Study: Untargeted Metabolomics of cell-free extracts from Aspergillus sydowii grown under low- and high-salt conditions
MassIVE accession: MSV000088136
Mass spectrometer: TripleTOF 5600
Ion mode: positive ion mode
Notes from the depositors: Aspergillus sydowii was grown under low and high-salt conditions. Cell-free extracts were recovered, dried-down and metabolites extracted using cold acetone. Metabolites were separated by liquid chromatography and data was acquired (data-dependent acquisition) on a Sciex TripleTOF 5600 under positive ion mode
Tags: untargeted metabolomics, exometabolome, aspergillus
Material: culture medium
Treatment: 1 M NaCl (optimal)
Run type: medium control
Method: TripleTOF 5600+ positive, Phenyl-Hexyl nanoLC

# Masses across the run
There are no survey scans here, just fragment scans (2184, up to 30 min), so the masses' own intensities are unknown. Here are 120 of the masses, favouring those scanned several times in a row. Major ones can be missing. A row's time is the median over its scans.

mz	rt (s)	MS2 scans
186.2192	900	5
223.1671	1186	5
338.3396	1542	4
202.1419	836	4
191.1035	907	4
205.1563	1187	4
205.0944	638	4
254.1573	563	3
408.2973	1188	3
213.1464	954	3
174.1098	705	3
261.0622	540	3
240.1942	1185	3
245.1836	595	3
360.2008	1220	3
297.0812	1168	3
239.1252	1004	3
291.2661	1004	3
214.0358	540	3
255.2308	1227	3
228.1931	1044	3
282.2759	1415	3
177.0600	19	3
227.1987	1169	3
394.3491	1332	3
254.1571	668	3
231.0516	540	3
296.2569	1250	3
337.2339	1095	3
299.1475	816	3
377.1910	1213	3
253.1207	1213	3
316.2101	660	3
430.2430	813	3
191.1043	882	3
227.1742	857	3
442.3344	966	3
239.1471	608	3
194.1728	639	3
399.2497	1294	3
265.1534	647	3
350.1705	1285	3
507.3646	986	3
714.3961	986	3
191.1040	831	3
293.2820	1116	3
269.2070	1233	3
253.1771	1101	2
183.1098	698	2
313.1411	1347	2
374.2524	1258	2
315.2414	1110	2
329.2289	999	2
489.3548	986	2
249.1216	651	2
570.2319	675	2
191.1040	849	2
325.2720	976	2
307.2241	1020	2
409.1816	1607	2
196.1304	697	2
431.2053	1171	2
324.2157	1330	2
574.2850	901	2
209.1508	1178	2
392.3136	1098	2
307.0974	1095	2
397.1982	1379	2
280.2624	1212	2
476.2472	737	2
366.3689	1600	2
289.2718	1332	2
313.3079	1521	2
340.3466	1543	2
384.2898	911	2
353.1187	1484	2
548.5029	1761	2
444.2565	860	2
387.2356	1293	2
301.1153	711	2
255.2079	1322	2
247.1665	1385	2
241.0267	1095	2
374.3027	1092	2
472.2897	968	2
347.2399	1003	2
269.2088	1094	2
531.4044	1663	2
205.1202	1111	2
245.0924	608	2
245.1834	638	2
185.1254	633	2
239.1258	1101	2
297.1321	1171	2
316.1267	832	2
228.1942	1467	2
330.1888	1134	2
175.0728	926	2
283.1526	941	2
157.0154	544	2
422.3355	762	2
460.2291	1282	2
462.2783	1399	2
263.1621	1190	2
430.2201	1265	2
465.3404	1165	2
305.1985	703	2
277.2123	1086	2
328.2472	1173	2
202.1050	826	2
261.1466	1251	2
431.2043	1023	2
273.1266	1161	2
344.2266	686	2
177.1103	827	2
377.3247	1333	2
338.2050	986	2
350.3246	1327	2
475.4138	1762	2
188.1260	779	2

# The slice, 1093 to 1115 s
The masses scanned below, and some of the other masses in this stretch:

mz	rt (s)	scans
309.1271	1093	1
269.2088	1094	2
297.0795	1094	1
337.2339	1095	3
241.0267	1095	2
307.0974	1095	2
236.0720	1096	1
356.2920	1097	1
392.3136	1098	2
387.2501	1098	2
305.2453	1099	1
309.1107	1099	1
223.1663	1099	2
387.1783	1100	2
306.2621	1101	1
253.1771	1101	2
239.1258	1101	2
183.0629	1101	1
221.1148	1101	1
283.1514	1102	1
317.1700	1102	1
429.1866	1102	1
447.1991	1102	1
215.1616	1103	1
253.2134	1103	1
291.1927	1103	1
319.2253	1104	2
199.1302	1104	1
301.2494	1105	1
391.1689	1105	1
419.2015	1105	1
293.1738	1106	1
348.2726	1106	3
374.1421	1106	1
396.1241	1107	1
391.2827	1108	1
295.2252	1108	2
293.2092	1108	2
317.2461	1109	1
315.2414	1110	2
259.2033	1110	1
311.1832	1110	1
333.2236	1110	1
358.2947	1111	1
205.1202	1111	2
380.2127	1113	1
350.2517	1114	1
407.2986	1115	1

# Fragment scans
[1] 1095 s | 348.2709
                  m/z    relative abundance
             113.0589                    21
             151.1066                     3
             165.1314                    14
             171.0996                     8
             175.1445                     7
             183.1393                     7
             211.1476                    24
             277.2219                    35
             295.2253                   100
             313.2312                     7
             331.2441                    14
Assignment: Ion formula probably C18H38NO5+. Another ion of the same compound would help confirm this. Confidence 0.67.
Fragment ions: 113.0589 C6H9O2+; 183.1393 C11H19O2+; 295.2253 C18H31O3+ (loss of 2 H2O + NH3)

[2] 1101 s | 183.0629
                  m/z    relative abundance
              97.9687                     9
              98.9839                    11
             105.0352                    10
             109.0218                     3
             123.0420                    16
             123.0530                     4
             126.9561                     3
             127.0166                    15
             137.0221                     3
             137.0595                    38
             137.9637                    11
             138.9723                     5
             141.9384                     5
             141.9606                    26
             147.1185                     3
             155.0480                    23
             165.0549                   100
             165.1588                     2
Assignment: Ion C9H11O4+, likely [M+H]+ of C9H10O4; structure open. Confidence 0.91.
Fragment ions: 105.0352 C7H5O+ (loss of C2H6O3); 137.0595 C8H9O2+ (loss of CH2O2); 165.0549 C9H9O3+ (loss of H2O)

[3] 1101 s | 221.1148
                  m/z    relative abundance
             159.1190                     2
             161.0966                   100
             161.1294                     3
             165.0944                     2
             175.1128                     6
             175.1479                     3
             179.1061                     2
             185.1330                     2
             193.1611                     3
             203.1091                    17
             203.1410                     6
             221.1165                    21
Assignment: Composition C13H17O3+; not identified further. Confidence 1.00.
Fragment ions: 161.0966 C11H13O+ (loss of C2H4O2); 175.1128 C12H15O+ (loss of CH2O2); 203.1091 C13H15O2+ (loss of H2O); 221.1165 C13H17O3+ (precursor)

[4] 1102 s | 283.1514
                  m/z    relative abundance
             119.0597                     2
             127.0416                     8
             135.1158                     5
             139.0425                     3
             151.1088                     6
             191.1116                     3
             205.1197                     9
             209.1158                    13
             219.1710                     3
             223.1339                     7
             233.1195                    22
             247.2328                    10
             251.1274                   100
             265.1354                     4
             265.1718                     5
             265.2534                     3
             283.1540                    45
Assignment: Ion C15H23O5+, likely [M+H]+ of C15H22O5; structure open. A better scan would help confirm this. Confidence 0.76.
Fragment ions: 135.1158 C10H15+ (loss of C5H8O5); 209.1158 C12H17O3+ (loss of C3H6O2); 223.1339 C13H19O3+ (loss of C2H4O2); 233.1195 C14H17O3+; 251.1274 C14H19O4+ (loss of CH4O); 283.1540 C15H23O5+ (precursor)

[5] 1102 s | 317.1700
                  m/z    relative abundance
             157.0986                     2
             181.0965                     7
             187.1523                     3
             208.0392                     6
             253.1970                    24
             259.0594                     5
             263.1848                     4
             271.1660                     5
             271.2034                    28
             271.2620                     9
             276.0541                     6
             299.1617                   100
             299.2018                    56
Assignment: Composition C17H26NaO4+; not identified further. Another ion of the same compound would help confirm this.

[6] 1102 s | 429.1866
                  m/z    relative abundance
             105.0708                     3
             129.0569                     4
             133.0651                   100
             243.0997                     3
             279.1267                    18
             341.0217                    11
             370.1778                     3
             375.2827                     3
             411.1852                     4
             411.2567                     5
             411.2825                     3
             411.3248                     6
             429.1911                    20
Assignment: Ion formula probably C24H29O7+. Another ion of the same compound would help confirm this. Confidence 0.83.
Fragment ions: 133.0651 C9H9O+; 279.1267 C15H19O5+ (loss of C9H10O2); 411.1852 C24H27O6+ (loss of H2O); 429.1911 C24H29O7+ (precursor)

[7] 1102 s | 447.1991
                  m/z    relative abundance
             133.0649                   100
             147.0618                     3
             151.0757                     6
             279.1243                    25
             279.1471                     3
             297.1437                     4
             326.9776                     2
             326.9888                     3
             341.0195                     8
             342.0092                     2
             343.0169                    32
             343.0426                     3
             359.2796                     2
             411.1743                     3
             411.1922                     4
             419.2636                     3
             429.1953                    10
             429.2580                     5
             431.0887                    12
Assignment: Ion C24H31O8+, likely [M+H]+ of C24H30O8; structure open. Confidence 0.77.
Fragment ions: 133.0649 C9H9O+; 151.0757 C9H11O2+; 279.1243 C15H19O5+ (loss of C9H12O3); 429.1953 C24H29O7+ (loss of H2O)

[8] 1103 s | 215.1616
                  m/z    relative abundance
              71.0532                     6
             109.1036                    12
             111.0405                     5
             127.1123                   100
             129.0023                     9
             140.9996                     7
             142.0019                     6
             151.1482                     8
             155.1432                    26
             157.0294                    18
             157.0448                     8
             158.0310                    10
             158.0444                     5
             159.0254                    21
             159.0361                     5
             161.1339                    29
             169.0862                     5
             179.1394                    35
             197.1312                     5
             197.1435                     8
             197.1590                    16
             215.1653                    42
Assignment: Ion formula probably C12H23O3+. A better scan would help confirm this. Confidence 0.84.
Fragment ions: 127.1123 C8H15O+ (loss of C4H8O2); 151.1482 C11H19+ (loss of CH2O2 + H2O); 155.1432 C10H19O+ (loss of C2H4O2); 161.1339 C12H17+ (loss of 3 H2O); 215.1653 C12H23O3+ (precursor)

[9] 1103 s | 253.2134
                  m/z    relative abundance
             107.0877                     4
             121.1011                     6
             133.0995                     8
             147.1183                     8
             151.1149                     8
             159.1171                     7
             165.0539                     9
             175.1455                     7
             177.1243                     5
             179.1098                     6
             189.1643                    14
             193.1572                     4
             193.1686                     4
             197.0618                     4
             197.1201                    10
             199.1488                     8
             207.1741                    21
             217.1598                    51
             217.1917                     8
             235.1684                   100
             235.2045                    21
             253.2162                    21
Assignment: Ion formula probably C16H29O2+.

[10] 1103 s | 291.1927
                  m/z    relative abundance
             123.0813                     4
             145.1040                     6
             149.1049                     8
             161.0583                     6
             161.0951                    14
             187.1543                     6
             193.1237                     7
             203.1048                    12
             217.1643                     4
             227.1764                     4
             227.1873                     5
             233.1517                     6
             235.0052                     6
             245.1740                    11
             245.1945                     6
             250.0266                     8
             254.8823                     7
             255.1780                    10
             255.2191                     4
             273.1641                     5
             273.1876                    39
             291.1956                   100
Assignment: Ion formula probably C18H27O3+.

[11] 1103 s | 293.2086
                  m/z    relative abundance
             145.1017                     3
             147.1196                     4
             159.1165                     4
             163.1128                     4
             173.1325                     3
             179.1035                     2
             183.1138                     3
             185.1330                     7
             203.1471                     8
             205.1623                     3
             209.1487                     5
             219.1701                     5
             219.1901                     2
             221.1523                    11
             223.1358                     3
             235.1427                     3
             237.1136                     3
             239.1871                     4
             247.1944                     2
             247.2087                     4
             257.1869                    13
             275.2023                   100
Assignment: Ion C18H29O3+, likely [M+H]+ of C18H28O3; structure open. Confidence 0.83.
Fragment ions: 163.1128 C11H15O+ (loss of C7H14O2); 221.1523 C14H21O2+ (loss of C4H8O); 247.2087 C17H27O+ (loss of CH2O2); 275.2023 C18H27O2+ (loss of H2O)

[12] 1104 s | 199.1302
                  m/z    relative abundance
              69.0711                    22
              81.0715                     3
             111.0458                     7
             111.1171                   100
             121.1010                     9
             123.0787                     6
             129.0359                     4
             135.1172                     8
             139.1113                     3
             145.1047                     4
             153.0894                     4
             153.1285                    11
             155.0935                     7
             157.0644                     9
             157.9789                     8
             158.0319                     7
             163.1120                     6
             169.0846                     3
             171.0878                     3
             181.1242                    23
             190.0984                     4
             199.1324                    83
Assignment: Composition C11H19O3+; not identified further. Confidence 0.93.
Fragment ions: 69.0711 C5H9+ (loss of C6H10O3); 111.0458 C6H7O2+ (loss of C5H12O); 111.1171 C8H15+ (loss of C3H4O3); 121.1010 C9H13+ (loss of C2H6O3); 135.1172 C10H15+ (loss of CH2O2 + H2O); 153.1285 C10H17O+ (loss of CH2O2); 163.1120 C11H15O+ (loss of 2 H2O); 181.1242 C11H17O2+ (loss of H2O); 199.1324 C11H19O3+ (precursor)

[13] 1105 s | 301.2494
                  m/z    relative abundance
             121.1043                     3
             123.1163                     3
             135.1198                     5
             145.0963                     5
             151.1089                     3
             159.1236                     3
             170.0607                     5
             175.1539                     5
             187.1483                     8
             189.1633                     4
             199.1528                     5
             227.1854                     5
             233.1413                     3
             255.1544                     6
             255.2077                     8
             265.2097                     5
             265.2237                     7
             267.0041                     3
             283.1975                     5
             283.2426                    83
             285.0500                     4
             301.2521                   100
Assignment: Ion formula probably C21H33O+. Confidence 0.87.
Fragment ions: 187.1483 C14H19+ (loss of C7H14O); 189.1633 C14H21+ (loss of C7H12O); 283.2426 C21H31+ (loss of H2O); 301.2521 C21H33O+ (precursor)
Possible structures (probability): 3alpha-hydroxy-5alpha-pregnan-20-one, CC(=O)C1CCC2C3CCC4CC(O)CCC4(C)C3CCC12C as [M+H-H2O]+, p=24%; 5alpha-Pregn-2-en-20-one, CC(=O)C1CCC2C3CCC4CC=CCC4(C)C3CCC12C as [M+H]+, p=10%; CCC1CCCC2(C)C1=CCC1C3CCC(=O)C3(C)CCC12 as [M+H]+, p=4%; something else, p=62%

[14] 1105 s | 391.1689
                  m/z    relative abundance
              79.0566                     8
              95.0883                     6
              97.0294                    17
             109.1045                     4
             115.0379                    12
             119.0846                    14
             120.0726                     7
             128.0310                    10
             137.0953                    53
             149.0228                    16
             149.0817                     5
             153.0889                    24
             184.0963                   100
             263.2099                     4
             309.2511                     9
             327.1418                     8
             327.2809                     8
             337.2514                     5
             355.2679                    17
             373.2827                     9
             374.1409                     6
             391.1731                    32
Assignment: Ranked ion formulas (unconfirmed): C17H31N2O4S2+ 0.29; C20H27N2O4S+ 0.08.

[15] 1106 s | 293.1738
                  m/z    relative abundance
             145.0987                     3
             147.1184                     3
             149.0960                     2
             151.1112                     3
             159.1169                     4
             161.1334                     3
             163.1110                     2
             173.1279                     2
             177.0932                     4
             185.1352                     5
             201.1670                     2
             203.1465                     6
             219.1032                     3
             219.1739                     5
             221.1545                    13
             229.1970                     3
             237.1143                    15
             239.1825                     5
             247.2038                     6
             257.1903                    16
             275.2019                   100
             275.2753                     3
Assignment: Composition C17H25O4+; not identified further. A better scan would help confirm this. Much of the strong signal is not assigned to this ion.

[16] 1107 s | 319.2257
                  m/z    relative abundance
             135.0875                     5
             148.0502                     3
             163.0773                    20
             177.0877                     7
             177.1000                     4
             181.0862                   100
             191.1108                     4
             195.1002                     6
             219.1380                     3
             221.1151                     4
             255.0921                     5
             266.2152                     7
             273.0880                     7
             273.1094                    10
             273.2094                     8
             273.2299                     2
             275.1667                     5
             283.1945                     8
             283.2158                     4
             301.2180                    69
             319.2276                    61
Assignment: Composition C20H31O3+; not identified further. A better scan would help confirm this. Confidence 0.97.
Fragment ions: 163.0773 C10H11O2+ (loss of C10H20O); 181.0862 C10H13O3+ (loss of C10H18); 275.1667 C17H23O3+ (loss of C3H8); 301.2180 C20H29O2+ (loss of H2O); 319.2276 C20H31O3+ (precursor)

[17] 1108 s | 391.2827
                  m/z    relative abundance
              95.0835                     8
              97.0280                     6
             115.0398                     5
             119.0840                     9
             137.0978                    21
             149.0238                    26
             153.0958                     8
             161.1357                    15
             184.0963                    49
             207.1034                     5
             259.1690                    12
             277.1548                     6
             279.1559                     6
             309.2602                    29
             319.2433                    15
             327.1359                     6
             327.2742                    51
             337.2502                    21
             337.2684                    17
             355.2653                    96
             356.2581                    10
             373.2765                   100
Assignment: Ion C24H39O4+, likely [M+H]+ of C24H38O4; structure open. Confidence 0.80.
Fragment ions: 97.0280 C5H5O2+; 115.0398 C5H7O3+; 137.0978 C9H13O+; 149.0238 C8H5O3+; 207.1034 C12H15O3+ (loss of C12H24O); 259.1690 C17H23O2+ (loss of C7H16O2); 309.2602 C23H33+; 319.2433 C24H31+; 337.2502 C24H33O+ (loss of 3 H2O); 355.2653 C24H35O2+ (loss of 2 H2O); 373.2765 C24H37O3+ (loss of H2O)

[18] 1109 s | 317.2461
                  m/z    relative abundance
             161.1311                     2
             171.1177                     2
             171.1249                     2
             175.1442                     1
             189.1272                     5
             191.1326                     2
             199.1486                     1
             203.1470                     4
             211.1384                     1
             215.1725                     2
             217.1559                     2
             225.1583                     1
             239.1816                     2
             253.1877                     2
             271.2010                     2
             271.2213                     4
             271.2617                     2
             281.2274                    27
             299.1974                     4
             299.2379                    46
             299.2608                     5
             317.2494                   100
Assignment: Ion C21H33O2+, likely [M+H]+ of C21H32O2; structure open. Confidence 0.90.
Fragment ions: 189.1272 C13H17O+ (loss of C8H16O); 239.1816 C18H23+; 281.2274 C21H29+ (loss of 2 H2O); 299.2379 C21H31O+ (loss of H2O); 317.2494 C21H33O2+ (precursor)

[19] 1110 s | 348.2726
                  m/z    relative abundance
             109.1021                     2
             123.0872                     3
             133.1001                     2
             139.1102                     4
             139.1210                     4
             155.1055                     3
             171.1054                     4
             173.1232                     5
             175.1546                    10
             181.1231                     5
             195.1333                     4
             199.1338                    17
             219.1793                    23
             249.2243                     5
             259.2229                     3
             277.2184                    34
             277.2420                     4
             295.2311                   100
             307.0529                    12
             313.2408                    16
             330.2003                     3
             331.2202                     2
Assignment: Ion formula probably C18H38NO5+. Much of the strong signal is not assigned to this ion.

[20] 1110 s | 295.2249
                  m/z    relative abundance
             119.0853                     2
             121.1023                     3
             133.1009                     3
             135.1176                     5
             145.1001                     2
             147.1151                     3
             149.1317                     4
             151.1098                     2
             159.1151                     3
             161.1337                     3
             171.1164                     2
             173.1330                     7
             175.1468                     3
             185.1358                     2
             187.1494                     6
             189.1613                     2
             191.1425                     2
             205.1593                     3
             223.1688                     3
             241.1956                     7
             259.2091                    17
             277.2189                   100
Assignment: Composition C18H31O3+; not identified further. Confidence 1.00.
Fragment ions: 135.1176 C10H15+ (loss of C8H16O3); 149.1317 C11H17+ (loss of C7H14O3); 241.1956 C18H25+ (loss of 3 H2O); 259.2091 C18H27O+ (loss of 2 H2O); 277.2189 C18H29O2+ (loss of H2O)

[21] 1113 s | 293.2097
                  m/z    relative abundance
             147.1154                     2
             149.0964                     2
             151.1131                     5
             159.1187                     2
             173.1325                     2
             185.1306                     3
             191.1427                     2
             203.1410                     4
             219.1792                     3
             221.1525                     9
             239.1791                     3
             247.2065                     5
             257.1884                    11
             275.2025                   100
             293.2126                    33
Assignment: Composition C18H29O3+; not identified further. Confidence 1.00.
Fragment ions: 151.1131 C10H15O+ (loss of C8H14O2); 221.1525 C14H21O2+ (loss of C4H8O); 247.2065 C17H27O+ (loss of CH2O2); 257.1884 C18H25O+ (loss of 2 H2O); 275.2025 C18H27O2+ (loss of H2O); 293.2126 C18H29O3+ (precursor)

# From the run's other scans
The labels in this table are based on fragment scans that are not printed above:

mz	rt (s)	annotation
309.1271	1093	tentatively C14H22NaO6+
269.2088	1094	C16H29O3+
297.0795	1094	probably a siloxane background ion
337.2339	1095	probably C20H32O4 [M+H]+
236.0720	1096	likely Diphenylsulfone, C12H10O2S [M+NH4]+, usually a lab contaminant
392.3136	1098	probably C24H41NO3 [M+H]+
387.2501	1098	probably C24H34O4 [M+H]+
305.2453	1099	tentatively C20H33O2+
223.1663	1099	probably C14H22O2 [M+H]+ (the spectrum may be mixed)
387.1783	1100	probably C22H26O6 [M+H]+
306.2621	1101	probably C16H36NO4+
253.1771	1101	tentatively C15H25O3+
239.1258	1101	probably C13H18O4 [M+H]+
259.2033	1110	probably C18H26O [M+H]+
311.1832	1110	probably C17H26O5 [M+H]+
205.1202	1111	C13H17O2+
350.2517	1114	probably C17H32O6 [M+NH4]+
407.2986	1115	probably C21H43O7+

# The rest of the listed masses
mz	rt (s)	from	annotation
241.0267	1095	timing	probably [M+Na]+ of the molecule that gives 236.0720 (likely Diphenylsulfone), usually a lab contaminant
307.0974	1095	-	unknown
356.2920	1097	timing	probably [M+H-2H2O]+ of the molecule that gives 392.3136 (C24H41NO3)
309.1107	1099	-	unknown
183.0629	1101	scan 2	probably C9H10O4 [M+H]+
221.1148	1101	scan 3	C13H17O3+
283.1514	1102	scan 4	probably C15H22O5 [M+H]+
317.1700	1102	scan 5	probably C17H26NaO4+
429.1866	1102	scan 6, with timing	probably [M+H-H2O]+ of the molecule that gives 447.1991 (C24H30O8)
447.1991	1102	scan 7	probably C24H30O8 [M+H]+
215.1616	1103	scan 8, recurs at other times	tentatively C12H23O3+ (perhaps background, or a peak's tail)
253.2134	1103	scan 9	tentatively C16H29O2+
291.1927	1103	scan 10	tentatively C18H27O3+
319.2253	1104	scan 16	probably C20H31O3+
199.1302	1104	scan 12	C11H19O3+
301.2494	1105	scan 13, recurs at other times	tentatively C21H33O+ (perhaps background, or a peak's tail)
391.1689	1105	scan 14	unknown
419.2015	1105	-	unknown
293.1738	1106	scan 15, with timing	probably [M+H-H2O]+ of the molecule that gives 311.1832 (C17H26O5)
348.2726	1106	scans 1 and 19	tentatively C18H38NO5+
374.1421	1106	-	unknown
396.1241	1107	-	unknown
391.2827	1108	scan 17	probably C24H38O4 [M+H]+
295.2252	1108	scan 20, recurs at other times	C18H31O3+ (perhaps background, or a peak's tail)
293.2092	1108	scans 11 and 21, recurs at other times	probably C18H28O3 [M+H]+ (perhaps background, or a peak's tail)
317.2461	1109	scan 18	probably C21H32O2 [M+H]+
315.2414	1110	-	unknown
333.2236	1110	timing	probably [M+H]+ of the molecule that gives 350.2517 (C17H32O6)
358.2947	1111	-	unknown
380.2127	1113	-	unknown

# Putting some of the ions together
- At 1096 s, 2 masses probably come from one molecule, likely Diphenylsulfone (C12H10O2S), usually a lab contaminant: 236.0720 [M+NH4]+ and 241.0267 [M+Na]+.
- At 1098 s, 2 masses probably come from one molecule, C24H41NO3: 392.3136 [M+H]+ and 356.2920 [M+H-2H2O]+.
- At 1102 s, 2 masses probably come from one molecule, C24H30O8: 447.1991 [M+H]+ and 429.1866 [M+H-H2O]+.
- At 1110 s, 2 masses probably come from one molecule, C17H26O5: 311.1832 [M+H]+ and 293.1738 [M+H-H2O]+.
- At 1114 s, 2 masses probably come from one molecule, C17H32O6: 350.2517 [M+NH4]+ and 333.2236 [M+H]+.